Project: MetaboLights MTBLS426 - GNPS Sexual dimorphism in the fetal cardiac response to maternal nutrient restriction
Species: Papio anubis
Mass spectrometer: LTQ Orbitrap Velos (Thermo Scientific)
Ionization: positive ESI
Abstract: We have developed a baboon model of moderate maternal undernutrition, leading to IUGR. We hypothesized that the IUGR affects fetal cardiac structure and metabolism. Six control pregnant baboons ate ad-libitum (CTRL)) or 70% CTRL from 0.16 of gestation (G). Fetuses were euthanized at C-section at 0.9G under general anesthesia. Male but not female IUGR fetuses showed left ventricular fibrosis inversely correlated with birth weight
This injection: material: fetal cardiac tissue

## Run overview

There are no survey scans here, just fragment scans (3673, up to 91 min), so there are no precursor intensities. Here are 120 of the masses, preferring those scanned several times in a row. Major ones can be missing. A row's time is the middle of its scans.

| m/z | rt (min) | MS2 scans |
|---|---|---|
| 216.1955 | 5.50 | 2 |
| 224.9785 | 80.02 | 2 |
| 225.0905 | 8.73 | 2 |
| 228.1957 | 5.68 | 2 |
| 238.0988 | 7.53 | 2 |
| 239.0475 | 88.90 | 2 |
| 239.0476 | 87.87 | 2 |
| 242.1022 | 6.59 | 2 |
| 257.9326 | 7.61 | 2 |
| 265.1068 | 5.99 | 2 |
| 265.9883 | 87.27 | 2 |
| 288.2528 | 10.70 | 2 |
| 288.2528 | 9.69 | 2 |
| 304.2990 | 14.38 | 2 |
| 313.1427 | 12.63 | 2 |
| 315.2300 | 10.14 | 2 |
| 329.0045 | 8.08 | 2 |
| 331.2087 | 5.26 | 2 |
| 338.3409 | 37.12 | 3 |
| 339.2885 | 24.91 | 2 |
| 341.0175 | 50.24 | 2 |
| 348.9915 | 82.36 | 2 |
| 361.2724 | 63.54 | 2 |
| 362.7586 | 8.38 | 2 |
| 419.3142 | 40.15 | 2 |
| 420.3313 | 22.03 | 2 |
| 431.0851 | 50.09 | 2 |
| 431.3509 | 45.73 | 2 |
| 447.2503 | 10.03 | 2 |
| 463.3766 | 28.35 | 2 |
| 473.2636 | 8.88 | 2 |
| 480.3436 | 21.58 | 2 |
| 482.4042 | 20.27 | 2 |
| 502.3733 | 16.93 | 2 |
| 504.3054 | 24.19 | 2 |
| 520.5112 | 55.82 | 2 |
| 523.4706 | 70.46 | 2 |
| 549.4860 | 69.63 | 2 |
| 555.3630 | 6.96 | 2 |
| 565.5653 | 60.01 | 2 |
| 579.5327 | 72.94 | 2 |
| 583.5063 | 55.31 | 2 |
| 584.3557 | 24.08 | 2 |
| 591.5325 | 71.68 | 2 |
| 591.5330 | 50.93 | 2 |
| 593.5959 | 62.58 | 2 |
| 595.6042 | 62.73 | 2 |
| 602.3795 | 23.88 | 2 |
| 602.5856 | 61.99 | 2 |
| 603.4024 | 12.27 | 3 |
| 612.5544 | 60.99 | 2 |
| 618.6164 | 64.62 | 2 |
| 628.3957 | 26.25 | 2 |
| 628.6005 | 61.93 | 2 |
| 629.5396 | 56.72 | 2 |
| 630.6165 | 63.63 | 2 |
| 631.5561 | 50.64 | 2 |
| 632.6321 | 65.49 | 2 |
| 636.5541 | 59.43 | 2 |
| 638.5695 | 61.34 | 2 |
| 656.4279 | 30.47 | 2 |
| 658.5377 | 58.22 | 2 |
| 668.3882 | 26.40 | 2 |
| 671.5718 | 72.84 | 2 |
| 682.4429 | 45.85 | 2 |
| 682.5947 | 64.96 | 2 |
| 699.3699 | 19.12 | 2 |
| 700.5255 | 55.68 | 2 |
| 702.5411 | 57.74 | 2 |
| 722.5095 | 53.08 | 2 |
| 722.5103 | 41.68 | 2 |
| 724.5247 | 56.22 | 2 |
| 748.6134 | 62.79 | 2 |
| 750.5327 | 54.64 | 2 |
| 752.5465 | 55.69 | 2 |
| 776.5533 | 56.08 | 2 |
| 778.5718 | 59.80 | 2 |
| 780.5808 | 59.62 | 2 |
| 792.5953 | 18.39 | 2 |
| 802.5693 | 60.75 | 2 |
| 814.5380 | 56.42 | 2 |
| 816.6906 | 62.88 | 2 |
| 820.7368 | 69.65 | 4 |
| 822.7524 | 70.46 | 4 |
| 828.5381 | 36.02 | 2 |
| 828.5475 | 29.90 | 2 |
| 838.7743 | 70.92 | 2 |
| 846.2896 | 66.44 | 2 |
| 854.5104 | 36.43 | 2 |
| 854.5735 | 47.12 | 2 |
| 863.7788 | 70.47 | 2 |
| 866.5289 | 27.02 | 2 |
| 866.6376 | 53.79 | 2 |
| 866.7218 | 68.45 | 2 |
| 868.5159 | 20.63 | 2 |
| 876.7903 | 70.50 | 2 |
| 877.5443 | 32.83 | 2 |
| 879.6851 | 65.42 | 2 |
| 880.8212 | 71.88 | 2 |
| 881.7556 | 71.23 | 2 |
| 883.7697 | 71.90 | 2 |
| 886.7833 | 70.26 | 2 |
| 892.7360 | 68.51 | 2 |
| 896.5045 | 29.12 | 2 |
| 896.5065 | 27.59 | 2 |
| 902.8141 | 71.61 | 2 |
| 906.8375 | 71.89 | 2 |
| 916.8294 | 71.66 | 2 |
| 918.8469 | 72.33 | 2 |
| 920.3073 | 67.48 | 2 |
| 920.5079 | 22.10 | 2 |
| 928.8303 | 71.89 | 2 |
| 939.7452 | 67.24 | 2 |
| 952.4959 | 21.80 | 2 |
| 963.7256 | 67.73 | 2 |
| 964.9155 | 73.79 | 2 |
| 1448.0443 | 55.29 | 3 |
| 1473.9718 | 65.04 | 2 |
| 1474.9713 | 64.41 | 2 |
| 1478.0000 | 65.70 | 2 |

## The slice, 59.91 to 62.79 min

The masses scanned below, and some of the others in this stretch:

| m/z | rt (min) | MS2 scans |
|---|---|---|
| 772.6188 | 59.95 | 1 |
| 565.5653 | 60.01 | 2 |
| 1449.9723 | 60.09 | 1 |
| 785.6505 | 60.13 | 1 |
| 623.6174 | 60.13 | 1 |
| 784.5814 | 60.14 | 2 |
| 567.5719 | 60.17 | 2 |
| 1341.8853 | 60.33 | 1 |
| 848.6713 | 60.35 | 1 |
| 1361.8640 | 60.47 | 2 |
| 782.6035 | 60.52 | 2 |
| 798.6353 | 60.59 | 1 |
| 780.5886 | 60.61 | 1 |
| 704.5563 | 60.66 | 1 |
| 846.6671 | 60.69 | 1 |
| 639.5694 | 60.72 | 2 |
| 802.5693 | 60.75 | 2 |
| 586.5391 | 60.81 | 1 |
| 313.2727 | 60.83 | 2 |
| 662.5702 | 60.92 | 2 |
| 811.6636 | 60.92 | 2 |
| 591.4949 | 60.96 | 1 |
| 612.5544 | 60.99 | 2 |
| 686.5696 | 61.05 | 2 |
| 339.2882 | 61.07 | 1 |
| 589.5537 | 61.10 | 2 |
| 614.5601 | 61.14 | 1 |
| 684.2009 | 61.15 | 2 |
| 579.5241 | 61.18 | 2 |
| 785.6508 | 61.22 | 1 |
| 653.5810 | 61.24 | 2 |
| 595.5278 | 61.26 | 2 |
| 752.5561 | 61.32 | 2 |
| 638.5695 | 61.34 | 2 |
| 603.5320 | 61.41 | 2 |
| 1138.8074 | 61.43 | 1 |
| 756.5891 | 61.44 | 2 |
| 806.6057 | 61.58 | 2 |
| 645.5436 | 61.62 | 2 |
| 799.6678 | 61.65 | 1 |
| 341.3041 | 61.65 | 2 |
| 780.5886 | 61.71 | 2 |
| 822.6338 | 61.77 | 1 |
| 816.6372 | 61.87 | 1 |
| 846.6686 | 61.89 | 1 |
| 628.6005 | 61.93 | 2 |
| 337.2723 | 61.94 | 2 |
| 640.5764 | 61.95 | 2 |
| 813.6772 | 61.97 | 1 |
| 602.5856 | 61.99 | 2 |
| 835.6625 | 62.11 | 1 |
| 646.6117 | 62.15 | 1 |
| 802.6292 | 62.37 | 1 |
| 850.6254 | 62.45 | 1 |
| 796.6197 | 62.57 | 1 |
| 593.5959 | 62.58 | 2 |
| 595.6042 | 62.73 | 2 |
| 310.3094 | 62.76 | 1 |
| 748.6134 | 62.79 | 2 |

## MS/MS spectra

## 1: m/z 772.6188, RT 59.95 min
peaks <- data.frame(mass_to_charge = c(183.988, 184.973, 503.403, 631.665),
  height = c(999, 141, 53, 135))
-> Tentative composition C44H87NO7P+.

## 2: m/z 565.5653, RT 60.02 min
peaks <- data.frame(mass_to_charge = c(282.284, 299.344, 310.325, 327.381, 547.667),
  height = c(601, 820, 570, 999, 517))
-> Ion formula C36H73N2O2+; adduct and structure open. A better scan would help confirm this. Much of the strong signal is not assigned to this ion.

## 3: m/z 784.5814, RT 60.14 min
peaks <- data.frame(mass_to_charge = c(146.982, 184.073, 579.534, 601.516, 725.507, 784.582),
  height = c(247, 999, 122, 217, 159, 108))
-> Tentative composition C42H84NNaO8P+. Confidence 0.63.
Fragment ions: 146.982: C2H5NaO4P+ | 725.507: C39H75NaO8P+ loss of C3H9N | 784.582: C42H84NNaO8P+ (precursor)

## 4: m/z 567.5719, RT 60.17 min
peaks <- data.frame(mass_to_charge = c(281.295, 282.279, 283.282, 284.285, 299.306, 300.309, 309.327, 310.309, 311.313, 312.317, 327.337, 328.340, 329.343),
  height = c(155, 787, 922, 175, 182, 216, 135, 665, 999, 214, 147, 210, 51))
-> Ion formula C36H73N2O2+; adduct and structure open. What was isolated is the M+2 isotope of that ion.

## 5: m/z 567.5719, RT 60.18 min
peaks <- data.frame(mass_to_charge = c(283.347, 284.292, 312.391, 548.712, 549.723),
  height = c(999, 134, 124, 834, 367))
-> Tentative composition C36H73N2O2+. What was isolated is the M+2 isotope of that ion.

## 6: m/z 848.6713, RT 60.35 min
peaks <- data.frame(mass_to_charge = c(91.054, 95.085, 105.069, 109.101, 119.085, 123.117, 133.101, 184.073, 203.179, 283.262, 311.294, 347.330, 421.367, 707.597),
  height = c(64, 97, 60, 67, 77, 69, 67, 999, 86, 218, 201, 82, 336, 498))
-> By mass alone: 133.101 C10H13+, 123.117 C9H15+, 119.085 C9H11+, 109.101 C8H13+, 105.069 C8H9+, 95.085 C7H11+, 91.054 C7H7+. No formula scored well. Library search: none.

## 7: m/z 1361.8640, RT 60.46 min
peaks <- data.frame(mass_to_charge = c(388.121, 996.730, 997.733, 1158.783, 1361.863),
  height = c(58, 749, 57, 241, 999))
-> C68H126N2NaO23+; most likely C68H126N2O23 as [M+Na]+. No structure assigned. Confidence 0.85.
Chance of each structure for C68H126N2O23 [M+Na]+: Gb4Cer d18:1/24:0, CCCCCCCCCCCCCC=CC(O)C(COC1OC(CO)C(OC2OC(CO)C(OC3OC(CO)C(O)C(OC4OC(CO)C(O)C(O)C4NC(C)=O)C3O)C(O)C2O)C(O)C1O)NC(=O)CCCCCCCCCCCCCCCCCCCCCCC, p=0.12 | other, p=0.88
Fragment ions: 1158.783: C60H113NNaO18+ | 1361.863: C68H126N2NaO23+ (precursor)

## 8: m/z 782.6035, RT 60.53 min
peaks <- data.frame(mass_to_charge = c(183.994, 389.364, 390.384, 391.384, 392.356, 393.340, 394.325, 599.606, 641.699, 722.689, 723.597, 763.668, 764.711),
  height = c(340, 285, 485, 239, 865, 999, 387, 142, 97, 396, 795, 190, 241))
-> Tentative composition C45H85NO7P+. Confidence 0.73.
Fragment ions: 389.364: C26H47NO+• | 393.340: C28H43N+•

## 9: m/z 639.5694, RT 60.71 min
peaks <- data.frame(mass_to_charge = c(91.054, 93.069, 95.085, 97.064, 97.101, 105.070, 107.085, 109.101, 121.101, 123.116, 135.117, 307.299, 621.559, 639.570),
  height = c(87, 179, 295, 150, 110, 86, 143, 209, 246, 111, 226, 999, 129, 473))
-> Tentative composition C43H75O3+.
Fragment ions: 91.054: C7H7+ | 93.069: C7H9+ | 95.085: C7H11+ | 97.064: C6H9O+ | 97.101: C7H13+ | 105.070: C8H9+ | 107.085: C8H11+ | 109.101: C8H13+ | 121.101: C9H13+ | 123.116: C9H15+ | 135.117: C10H15+ | 307.299: C21H39O+ | 621.559: C43H73O2+ loss of H2O | 639.570: C43H75O3+ (precursor)

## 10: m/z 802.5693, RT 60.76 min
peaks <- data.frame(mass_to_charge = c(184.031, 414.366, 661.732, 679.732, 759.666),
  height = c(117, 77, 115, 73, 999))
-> Tentative composition C45H82NNaO7P+. A better scan would help confirm this. Much of the strong signal is not assigned to this ion.

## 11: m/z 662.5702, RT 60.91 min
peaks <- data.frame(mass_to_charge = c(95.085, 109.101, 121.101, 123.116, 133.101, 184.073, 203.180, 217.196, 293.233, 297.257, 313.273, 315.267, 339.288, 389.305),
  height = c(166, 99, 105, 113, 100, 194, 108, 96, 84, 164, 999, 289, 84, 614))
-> Tentative composition C41H76NO5+.
Fragment ions: 95.085: C7H11+ | 109.101: C8H13+ | 121.101: C9H13+ | 123.116: C9H15+ | 133.101: C10H13+ | 203.180: C15H23+ | 217.196: C16H25+ | 293.233: C15H33O5+ | 297.257: C22H33+ | 313.273: C19H37O3+ | 315.267: C22H35O+ | 339.288: C21H39O3+ | 389.305: C25H41O3+

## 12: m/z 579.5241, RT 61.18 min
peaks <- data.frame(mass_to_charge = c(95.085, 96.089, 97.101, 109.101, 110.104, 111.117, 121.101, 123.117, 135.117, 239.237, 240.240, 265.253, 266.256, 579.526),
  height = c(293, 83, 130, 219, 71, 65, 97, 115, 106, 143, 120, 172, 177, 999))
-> By mass alone: 135.117 C10H15+, 123.117 C9H15+, 121.101 C9H13+, 111.117 C8H15+, 109.101 C8H13+, 97.101 C7H13+, 95.085 C7H11+. No formula scored well. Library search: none.

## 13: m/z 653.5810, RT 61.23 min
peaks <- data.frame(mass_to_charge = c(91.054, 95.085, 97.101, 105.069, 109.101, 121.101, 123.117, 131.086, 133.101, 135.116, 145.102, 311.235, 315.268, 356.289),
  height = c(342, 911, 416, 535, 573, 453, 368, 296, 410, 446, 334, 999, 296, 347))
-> By mass alone: 135.116 C10H15+, 133.101 C10H13+, 131.086 C10H11+, 123.117 C9H15+, 121.101 C9H13+, 109.101 C8H13+, 105.069 C8H9+, 97.101 C7H13+, 95.085 C7H11+, 91.054 C7H7+. Commonly read as 91.054 (benzyl or tropylium), though other structures fit. No formula scored well. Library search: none.

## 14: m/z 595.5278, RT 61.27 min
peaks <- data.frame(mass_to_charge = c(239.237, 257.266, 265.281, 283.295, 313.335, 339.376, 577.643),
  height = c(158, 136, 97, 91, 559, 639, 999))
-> Ion formula C37H71O5+; adduct and structure open. A better scan would help confirm this. Much of the strong signal is not assigned to this ion.

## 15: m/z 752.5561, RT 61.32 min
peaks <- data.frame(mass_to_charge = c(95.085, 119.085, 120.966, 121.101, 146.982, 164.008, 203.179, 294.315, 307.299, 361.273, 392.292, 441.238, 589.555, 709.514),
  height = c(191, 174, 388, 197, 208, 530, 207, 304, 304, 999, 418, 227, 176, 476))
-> Tentatively the lipid PE O-38:5 (C43H78NO7P, [M+H]+). Confidence 0.54.
Fragment ions: 95.085: C7H11+ | 119.085: C9H11+ | 121.101: C9H13+ | 203.179: C15H23+ | 294.315: C20H40N+ | 307.299: C21H39O+ | 361.273: C23H37O3+ | 392.292: C20H43NO4P+ | 441.238: C23H38O6P+ | 589.555: C39H73O3+ loss of C4H6NO4P | 709.514: C41H74O7P+ loss of C2H5N

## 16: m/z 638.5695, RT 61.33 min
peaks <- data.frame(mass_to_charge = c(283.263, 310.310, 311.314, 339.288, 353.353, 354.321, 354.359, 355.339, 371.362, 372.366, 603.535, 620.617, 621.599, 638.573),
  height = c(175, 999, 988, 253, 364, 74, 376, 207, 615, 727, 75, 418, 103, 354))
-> Tentative composition C39H76NO5+.

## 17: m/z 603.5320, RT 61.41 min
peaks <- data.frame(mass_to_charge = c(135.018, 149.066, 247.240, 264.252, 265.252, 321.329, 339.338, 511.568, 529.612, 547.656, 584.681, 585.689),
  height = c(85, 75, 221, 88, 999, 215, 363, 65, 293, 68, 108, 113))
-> Tentative composition C39H71O4+.

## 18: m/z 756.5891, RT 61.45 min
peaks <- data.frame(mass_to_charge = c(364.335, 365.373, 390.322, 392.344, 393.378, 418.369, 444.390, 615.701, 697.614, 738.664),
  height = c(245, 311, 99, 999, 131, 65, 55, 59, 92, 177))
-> Ion formula C43H83NO7P+; adduct and structure open. A better scan would help confirm this. Confidence 0.98.
Fragment ions: 418.369: C27H48NO2+

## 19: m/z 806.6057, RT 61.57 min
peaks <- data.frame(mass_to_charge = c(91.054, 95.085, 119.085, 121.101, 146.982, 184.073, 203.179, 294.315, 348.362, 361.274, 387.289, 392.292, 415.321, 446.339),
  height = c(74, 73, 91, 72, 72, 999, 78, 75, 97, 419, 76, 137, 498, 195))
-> Tentative composition C47H85NO7P+. Confidence 0.69.
Fragment ions: 91.054: C7H7+ | 95.085: C7H11+ | 119.085: C9H11+ | 121.101: C9H13+ | 184.073: C5H15NO4P+ | 203.179: C15H23+ | 294.315: C20H40N+ | 348.362: C24H46N+ | 361.274: C23H37O3+ | 387.289: C25H39O3+ | 392.292: C20H43NO4P+ | 415.321: C27H43O3+ | 446.339: C24H49NO4P+

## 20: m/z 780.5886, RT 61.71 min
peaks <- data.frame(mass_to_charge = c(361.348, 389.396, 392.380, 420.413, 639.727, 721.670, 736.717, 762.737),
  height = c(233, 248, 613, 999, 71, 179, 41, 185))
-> Ion formula C45H83NO7P+; adduct and structure open. A better scan would help confirm this. Much of the strong signal is not assigned to this ion.

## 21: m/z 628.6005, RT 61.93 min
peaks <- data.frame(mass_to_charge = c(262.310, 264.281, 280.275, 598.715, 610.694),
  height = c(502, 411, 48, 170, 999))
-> Ion formula C42H78NO2+; adduct and structure open. A better scan would help confirm this. Much of the strong signal is not assigned to this ion.

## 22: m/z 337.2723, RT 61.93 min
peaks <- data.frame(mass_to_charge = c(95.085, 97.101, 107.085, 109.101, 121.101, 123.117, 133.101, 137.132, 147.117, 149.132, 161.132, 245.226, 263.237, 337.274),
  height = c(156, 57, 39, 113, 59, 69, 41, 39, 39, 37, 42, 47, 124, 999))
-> Likely the lipid MG 18:2 (C21H38O4, [M+H-H2O]+). Confidence 0.72.
Fragment ions: 95.085: C7H11+ | 97.101: C7H13+ | 107.085: C8H11+ | 109.101: C8H13+ | 121.101: C9H13+ | 123.117: C9H15+ | 133.101: C10H13+ | 137.132: C10H17+ | 147.117: C11H15+ loss of C10H22O3 | 149.132: C11H17+ loss of C10H20O3 | 161.132: C12H17+ loss of C9H20O3 | 245.226: C18H29+ loss of C3H8O3 | 263.237: C18H31O+ loss of C3H6O2 | 337.274: C21H37O3+ (precursor)

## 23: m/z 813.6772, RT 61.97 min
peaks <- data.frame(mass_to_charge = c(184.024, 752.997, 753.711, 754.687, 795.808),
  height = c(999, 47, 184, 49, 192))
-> Tentative composition C47H94N2O6P+.

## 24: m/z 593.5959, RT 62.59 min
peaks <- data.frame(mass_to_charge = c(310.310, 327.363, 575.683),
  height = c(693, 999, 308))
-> [M+H]+ of C38H76N2O2; a weak lead is CCCCCCCCCCCCCCCCCC(=O)NCCNC(=O)CCCCCCCCCCCCCCCCC or something close to it. Confidence 0.55.
Fragment ions: 310.310: C20H40NO+ | 327.363: C22H47O+

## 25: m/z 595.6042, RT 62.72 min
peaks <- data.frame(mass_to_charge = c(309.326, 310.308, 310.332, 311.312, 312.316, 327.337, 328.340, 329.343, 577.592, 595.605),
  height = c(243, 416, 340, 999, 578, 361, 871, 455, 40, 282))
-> Tentative composition C38H77N2O2+. What was isolated is the M+2 isotope of that ion.

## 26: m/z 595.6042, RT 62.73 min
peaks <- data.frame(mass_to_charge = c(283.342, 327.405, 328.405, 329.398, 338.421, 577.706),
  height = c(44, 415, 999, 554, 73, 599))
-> Tentative composition C38H77N2O2+. What was isolated is the M+2 isotope of that ion.

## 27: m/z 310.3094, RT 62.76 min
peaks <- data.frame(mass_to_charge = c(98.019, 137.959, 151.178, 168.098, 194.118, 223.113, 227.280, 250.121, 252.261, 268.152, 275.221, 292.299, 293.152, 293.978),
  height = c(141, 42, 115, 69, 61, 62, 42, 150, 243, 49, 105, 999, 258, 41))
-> Tentative composition C20H40NO+.

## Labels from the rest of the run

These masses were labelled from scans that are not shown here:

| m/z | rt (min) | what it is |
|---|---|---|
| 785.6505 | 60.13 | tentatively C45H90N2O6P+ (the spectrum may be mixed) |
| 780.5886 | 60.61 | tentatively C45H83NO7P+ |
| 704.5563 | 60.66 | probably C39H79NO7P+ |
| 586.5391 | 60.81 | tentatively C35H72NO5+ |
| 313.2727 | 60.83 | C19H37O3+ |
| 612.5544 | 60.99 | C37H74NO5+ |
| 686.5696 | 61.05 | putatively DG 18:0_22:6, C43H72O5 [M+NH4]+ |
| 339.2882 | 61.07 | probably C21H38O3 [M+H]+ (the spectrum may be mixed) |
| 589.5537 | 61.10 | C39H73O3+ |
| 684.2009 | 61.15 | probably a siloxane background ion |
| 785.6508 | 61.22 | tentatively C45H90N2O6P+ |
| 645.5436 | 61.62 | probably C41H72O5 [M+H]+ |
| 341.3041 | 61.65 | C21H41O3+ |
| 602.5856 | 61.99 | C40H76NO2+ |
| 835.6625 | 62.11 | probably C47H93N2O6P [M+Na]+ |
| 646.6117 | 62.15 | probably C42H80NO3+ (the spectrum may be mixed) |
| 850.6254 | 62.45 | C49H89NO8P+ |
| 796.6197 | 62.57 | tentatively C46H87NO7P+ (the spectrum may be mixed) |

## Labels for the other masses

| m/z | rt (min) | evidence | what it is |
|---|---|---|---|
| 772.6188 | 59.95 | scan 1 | tentatively C44H87NO7P+ |
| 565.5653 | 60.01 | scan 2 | probably C36H73N2O2+ (the spectrum may be mixed) |
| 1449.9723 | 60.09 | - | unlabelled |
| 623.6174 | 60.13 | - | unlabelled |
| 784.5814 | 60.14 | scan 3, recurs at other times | tentatively C42H84NNaO8P+ (perhaps background, or a peak's tail) |
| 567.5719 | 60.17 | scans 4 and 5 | perhaps an isotope peak of C36H73N2O2+ |
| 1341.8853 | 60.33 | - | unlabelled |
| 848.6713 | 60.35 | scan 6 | unlabelled |
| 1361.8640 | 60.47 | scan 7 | probably C68H126N2O23 [M+Na]+ |
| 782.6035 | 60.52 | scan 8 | tentatively C45H85NO7P+ |
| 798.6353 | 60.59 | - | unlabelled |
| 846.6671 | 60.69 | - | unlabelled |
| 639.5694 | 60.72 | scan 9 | tentatively C43H75O3+ |
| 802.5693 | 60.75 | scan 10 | tentatively C45H82NNaO7P+ (the spectrum may be mixed) |
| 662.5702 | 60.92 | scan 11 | tentatively C41H76NO5+ |
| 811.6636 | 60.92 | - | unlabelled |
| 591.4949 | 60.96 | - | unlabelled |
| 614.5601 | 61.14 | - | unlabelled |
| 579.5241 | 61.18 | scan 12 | unlabelled |
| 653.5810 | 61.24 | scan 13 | unlabelled |
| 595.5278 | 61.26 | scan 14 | probably C37H71O5+ (the spectrum may be mixed) |
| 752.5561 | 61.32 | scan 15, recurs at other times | tentatively PE O-38:5, C43H78NO7P [M+H]+ (perhaps background, or a peak's tail) |
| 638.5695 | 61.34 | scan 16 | tentatively C39H76NO5+ |
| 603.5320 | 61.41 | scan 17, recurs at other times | tentatively C39H71O4+ (perhaps background, or a peak's tail) |
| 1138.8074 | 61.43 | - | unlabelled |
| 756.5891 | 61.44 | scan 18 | probably C43H83NO7P+ |
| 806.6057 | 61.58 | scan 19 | tentatively C47H85NO7P+ |
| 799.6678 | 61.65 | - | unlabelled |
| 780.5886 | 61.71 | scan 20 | probably C45H83NO7P+ (the spectrum may be mixed) |
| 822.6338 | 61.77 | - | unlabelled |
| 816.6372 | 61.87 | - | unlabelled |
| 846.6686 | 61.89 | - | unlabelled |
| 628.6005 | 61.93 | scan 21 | probably C42H78NO2+ (the spectrum may be mixed) |
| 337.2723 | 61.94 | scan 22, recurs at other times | likely MG 18:2, C21H38O4 [M+H-H2O]+ (perhaps background, or a peak's tail) |
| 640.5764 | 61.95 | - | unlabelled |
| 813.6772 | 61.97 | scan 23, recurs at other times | tentatively C47H94N2O6P+ (perhaps background, or a peak's tail) |
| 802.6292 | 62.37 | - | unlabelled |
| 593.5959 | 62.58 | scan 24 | tentatively CCCCCCCCCCCCCCCCCC(=O)NCCNC(=O)CCCCCCCCCCCCCCCCC or an isomer, C38H76N2O2 [M+H]+, usually a lab contaminant |
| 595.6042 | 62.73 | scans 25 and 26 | perhaps an isotope peak of C38H77N2O2+ |
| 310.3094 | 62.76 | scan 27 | tentatively C20H40NO+ |
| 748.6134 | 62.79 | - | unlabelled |